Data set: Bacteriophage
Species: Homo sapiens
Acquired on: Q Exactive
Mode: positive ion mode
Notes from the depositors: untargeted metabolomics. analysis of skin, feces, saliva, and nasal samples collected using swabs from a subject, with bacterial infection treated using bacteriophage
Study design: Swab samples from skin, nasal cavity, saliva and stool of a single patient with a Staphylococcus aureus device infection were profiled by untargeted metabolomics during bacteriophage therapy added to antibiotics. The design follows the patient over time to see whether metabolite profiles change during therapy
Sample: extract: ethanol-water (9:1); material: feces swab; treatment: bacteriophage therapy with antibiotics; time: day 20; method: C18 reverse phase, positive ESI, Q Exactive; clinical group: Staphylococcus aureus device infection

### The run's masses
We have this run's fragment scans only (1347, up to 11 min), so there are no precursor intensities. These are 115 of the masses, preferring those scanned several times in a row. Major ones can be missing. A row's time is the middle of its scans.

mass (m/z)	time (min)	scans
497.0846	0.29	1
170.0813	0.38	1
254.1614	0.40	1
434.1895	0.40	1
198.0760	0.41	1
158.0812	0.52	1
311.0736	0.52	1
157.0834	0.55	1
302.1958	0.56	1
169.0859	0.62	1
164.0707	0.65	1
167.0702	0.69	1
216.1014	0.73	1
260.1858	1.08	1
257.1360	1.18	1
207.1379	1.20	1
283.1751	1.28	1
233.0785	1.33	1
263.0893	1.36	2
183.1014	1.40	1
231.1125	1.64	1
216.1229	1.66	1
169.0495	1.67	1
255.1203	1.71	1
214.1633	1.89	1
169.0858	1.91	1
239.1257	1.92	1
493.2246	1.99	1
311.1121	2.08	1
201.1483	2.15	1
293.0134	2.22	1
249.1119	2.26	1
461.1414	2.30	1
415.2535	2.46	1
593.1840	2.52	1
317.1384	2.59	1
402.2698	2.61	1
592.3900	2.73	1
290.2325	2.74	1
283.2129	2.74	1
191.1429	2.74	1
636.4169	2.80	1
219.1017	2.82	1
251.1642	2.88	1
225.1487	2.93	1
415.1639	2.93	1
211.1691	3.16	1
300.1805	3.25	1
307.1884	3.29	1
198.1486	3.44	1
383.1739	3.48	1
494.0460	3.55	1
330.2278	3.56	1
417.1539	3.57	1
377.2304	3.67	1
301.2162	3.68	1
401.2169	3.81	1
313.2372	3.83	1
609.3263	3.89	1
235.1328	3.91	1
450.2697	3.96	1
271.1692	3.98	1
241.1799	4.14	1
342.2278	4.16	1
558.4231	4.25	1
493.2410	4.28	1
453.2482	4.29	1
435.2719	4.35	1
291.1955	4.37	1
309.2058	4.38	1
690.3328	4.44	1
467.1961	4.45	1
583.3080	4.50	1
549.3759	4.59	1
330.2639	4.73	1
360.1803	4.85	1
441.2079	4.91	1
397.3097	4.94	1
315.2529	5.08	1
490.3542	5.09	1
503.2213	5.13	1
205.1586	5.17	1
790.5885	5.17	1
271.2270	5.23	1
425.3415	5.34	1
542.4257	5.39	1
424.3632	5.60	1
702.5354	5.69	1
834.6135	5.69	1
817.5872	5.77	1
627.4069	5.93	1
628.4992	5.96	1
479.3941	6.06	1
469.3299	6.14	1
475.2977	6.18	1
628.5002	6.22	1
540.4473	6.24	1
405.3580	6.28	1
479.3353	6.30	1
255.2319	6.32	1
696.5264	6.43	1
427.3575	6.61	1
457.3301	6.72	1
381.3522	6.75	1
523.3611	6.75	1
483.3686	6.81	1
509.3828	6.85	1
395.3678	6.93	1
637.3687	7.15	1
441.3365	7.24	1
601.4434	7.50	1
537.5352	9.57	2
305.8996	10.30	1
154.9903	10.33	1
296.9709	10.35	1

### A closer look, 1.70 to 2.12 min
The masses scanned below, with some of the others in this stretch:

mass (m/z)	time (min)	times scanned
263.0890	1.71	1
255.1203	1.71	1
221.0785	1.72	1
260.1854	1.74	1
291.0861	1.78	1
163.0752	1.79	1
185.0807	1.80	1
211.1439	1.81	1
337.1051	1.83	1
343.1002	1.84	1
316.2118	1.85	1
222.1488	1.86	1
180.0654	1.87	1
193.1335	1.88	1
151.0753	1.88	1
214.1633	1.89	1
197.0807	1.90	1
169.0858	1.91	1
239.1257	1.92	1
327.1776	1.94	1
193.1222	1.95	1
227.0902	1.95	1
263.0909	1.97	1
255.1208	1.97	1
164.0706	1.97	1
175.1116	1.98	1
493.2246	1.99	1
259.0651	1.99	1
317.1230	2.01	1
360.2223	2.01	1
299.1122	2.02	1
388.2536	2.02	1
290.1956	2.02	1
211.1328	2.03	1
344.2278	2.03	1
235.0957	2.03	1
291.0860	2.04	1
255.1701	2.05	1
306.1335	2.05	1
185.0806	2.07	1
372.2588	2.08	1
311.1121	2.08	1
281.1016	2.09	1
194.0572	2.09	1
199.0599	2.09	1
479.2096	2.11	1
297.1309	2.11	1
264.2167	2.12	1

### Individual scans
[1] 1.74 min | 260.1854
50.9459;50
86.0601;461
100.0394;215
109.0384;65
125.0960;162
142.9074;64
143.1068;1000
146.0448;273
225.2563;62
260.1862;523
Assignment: Composition C13H26NO4+; not identified further. Confidence 0.94.

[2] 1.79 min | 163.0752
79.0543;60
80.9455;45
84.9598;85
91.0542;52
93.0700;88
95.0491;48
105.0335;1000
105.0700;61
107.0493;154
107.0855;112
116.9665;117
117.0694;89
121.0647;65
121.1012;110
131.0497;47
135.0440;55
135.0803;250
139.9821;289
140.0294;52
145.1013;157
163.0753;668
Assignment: Composition C10H11O2+; not identified further. Confidence 1.00.
Chance of each structure for C10H10O2 [M+H]+: Allyl benzoate, C=CCOC(=O)c1ccccc1, p=0.30; Benzoylacetone, CC(=O)CC(=O)c1ccccc1, p=0.10; cyclopropyl benzoate, O=C(OC1CC1)c1ccccc1, p=0.06; not listed, p=0.54

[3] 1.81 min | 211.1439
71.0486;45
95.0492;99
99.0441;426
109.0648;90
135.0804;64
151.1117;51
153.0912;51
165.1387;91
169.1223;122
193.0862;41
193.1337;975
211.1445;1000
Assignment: Fragments: 193.1337 C11H17N2O+, 169.1223 C10H17O2+, 165.1387 C10H17N2+, 109.0648 C7H9O+, 99.0441 C5H7O2+, 95.0492 C6H7O+. Ion C11H19N2O2+, likely [M+H]+ of C11H18N2O2; structure open. Confidence 0.99.
Chance of each structure for C11H18N2O2 [M+H]+: 8-(1H-imidazol-5-yl)octanoic acid, O=C(O)CCCCCCCc1cnc[nH]1, p=0.49; not listed, p=0.51

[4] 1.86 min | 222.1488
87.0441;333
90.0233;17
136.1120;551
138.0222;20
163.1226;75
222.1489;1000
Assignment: Composition C13H20NO2+; not identified further. Confidence 0.99.

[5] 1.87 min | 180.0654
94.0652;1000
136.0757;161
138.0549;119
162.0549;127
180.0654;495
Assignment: Assigned product ions: 162.0549 C9H8NO2+, 138.0549 C7H8NO2+, 136.0757 C8H10NO+, 94.0652 C6H8N+. 4-Acetamidobenzoic acid, C9H9NO3, [M+H]+, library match (level 2). SMILES CC(=O)Nc1ccc(C(=O)O)cc1. Compound class: Benzenoids > Benzene and substituted derivatives.

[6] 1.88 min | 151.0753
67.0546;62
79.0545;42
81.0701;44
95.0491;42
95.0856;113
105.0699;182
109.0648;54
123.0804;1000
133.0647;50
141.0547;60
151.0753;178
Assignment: Fragment formulas: 123.0804 C8H11O+, 105.0699 C8H9+, 95.0856 C7H11+. Composition C9H11O2+; not identified further. Confidence 1.00.

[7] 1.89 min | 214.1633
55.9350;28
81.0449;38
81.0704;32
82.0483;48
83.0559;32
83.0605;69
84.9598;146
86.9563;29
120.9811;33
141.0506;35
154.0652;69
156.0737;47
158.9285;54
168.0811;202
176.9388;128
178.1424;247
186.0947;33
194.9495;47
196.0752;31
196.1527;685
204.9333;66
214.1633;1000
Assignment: Neutral losses: H2O to 196.1527, 2 H2O to 178.1424.

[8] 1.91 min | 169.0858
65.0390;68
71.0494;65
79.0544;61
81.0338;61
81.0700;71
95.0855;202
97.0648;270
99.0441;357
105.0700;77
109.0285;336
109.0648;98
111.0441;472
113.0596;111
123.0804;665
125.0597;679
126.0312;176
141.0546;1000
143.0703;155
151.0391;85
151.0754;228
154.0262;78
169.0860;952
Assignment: Peaks explained: 141.0546 C7H9O3+, 125.0597 C7H9O2+. Composition C9H13O3+; not identified further. Confidence 1.00.

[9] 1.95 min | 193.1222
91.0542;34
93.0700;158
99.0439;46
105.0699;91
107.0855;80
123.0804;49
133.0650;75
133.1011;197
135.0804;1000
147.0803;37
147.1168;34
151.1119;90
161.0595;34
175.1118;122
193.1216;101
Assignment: Peaks explained: 135.0804 C9H11O+, 133.1011 C10H13+. Composition C12H17O2+; not identified further. Confidence 1.00.

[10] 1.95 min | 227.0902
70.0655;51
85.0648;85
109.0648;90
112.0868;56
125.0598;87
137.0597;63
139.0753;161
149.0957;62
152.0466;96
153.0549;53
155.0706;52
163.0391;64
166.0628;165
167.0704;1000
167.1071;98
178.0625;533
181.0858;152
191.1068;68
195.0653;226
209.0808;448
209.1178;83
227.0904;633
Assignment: Neutral losses: H2O to 209.0808, CH2O2 to 181.0858. Low-mass fragments fit 167.1071 C10H15O2+, 167.0704 C9H11O3+, 139.0753 C8H11O2+, 125.0598 C7H9O2+, 109.0648 C7H9O+.

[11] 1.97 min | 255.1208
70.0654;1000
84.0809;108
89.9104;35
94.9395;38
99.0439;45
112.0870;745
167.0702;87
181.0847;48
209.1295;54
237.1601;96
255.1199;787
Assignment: Low-mass fragments fit 112.0870 C5H10N3+, 84.0809 C5H10N+, 70.0654 C4H8N+.

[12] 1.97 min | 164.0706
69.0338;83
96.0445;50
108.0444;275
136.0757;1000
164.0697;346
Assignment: Composition C9H10NO2+; not identified further. Confidence 0.99.
Chance of each structure for C9H11NO3 [M+H-H2O]+: 4-(2-methylidene-5-oxopyrrol-1-yl)butanoic acid, C=C1C=CC(=O)N1CCCC(=O)O, p=0.18; 4-(2-Formyl-1H-pyrrol-1-yl)butanoic acid, O=Cc1cccn1CCCC(=O)O, p=0.04; not listed, p=0.78

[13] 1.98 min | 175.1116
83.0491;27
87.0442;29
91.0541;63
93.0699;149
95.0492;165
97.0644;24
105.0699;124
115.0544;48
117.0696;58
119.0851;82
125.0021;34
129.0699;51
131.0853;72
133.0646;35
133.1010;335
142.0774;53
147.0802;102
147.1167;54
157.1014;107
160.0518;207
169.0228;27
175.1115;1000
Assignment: Peaks explained: 133.1010 C10H13+, 105.0699 C8H9+, 95.0492 C6H7O+, 93.0699 C7H9+. Composition C12H15O+; not identified further. Confidence 1.00.

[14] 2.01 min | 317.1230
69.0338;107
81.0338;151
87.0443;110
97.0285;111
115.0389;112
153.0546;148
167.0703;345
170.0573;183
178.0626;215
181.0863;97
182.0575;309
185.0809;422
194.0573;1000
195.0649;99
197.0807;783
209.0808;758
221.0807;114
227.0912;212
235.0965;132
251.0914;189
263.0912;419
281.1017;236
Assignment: Ion C14H21O8+, likely [M+H]+ of C14H20O8; structure open. Confidence 0.97.

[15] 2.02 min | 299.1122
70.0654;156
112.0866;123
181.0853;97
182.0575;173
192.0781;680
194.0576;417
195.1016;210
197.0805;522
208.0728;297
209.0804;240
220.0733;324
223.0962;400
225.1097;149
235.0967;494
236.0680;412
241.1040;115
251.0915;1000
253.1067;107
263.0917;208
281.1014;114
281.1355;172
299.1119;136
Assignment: Elutes with scan 14, and together they fit one molecule, C14H20O8, as [M+H]+ there and [M+H-H2O]+ here. That would make the ion C14H19O7+.

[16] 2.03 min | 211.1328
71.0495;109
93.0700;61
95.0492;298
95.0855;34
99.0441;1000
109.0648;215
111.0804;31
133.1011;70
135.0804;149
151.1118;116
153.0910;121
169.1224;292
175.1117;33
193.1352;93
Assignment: Composition C12H19O3+; not identified further. Confidence 1.00.

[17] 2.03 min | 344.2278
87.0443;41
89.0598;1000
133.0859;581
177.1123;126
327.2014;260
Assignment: C14H30O8, seen as [M+NH4]+; assigned to heptaethylene glycol, OCCOCCOCCOCCOCCOCCOCCO. Confidence 0.96.
Chance of each structure for C14H30O8 [M+NH4]+: heptaethylene glycol, OCCOCCOCCOCCOCCOCCOCCO, p=0.96; not listed, p=0.04

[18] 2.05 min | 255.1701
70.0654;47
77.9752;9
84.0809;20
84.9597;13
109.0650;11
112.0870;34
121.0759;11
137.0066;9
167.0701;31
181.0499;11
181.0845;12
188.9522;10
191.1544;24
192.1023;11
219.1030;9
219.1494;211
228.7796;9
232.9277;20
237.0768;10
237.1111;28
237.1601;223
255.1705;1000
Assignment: Composition C13H23N2O3+; not identified further. Confidence 0.96.

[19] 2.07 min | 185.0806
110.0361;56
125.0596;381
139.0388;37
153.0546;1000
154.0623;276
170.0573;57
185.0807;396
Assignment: [M+H]+ of 3,4,5-Trimethoxyphenol (C9H12O4); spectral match. COc1cc(O)cc(OC)c1OC. (Benzenoids > Phenols)

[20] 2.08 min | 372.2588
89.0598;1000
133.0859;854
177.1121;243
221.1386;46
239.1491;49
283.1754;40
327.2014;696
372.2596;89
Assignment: Ion C16H38NO8+, likely [M+NH4]+ of C16H34O8; structure open. Confidence 0.96. Class: Organooxygen compounds.
Chance of each structure for C16H34O8 [M+NH4]+: CCOCCOCCOCCOCCOCCOCCOCCO, p=0.20; not listed, p=0.80

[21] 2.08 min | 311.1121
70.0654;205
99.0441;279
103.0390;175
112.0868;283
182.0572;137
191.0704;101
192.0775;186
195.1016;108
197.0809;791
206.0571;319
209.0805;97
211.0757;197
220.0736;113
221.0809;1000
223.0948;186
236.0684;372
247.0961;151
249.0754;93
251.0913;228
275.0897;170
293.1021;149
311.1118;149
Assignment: Peaks explained: 251.0913 C13H15O5+, 221.0809 C12H13O4+, 197.0809 C10H13O4+, 99.0441 C5H7O2+. Formula only (level 4): C15H18O7, [M+H]+.

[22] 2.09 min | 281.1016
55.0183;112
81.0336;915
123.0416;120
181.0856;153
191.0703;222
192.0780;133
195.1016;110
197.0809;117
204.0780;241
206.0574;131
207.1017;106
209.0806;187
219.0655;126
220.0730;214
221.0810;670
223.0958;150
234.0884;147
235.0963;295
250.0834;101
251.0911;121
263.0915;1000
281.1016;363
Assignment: Comes out with scan 14, and together they fit one molecule, C14H20O8, as [M+H]+ there and [M+H-2H2O]+ here. The ion is then C14H17O6+.

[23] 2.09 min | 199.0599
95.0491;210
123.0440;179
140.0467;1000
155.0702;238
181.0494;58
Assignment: Assigned product ions: 155.0702 C8H11O3+, 123.0440 C7H7O2+, 95.0491 C6H7O+. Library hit: Syringic acid; C9H10O5; [M+H]+; COc1cc(C(=O)O)cc(OC)c1O. Compound class: Benzenoids / Benzene and substituted derivatives.

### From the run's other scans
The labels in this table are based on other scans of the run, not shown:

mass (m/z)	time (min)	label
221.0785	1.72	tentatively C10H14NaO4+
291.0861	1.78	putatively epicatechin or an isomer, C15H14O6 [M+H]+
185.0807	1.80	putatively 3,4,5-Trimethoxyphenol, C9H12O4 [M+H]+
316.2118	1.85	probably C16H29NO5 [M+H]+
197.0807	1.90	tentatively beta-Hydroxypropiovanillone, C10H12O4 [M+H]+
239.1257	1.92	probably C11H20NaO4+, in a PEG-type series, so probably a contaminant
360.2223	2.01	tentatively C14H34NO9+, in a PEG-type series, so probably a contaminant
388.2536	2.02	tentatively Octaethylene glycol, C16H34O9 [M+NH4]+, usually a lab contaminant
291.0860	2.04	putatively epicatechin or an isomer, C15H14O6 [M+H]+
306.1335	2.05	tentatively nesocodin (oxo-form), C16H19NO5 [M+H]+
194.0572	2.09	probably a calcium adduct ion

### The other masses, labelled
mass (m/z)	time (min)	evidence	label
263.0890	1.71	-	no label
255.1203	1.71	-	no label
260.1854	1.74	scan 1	C13H26NO4+
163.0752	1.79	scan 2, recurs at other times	C10H11O2+ (perhaps background, or a peak's tail)
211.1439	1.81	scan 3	probably C11H18N2O2 [M+H]+
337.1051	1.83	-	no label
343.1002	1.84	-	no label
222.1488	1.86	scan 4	C13H20NO2+
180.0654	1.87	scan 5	putatively 4-Acetamidobenzoic acid, C9H9NO3 [M+H]+
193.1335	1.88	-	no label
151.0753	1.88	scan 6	C9H11O2+, in a PEG-type series, so probably a contaminant
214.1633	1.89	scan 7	no label
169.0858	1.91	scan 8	C9H13O3+
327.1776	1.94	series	likely an ethoxylated polymer, one of a series with steps of C2H4O
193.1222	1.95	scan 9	C12H17O2+
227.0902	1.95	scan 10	no label
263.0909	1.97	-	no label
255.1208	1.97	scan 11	no label
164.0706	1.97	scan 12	C9H10NO2+
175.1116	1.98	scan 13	C12H15O+
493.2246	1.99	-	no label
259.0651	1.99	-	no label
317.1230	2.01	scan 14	probably C14H20O8 [M+H]+
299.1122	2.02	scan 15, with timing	probably [M+H-H2O]+ of the molecule that gives 317.1230 (C14H20O8)
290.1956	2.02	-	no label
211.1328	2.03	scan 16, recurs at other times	C12H19O3+ (perhaps background, or a peak's tail)
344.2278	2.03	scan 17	heptaethylene glycol, C14H30O8 [M+NH4]+, usually a lab contaminant
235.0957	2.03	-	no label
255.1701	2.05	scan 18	C13H23N2O3+
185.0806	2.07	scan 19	putatively 3,4,5-Trimethoxyphenol, C9H12O4 [M+H]+
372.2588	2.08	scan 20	probably C16H34O8 [M+NH4]+, in a PEG-type series, so probably a contaminant
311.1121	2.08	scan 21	probably C15H18O7 [M+H]+
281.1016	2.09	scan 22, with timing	probably [M+H-2H2O]+ of the molecule that gives 317.1230 (C14H20O8)
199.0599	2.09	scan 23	putatively Syringic acid, C9H10O5 [M+H]+
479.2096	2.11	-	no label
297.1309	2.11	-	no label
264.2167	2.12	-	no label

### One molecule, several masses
- At 2.01 min, 3 masses probably come from one molecule, C14H20O8: 317.1230 [M+H]+, 299.1122 [M+H-H2O]+ and 281.1016 [M+H-2H2O]+.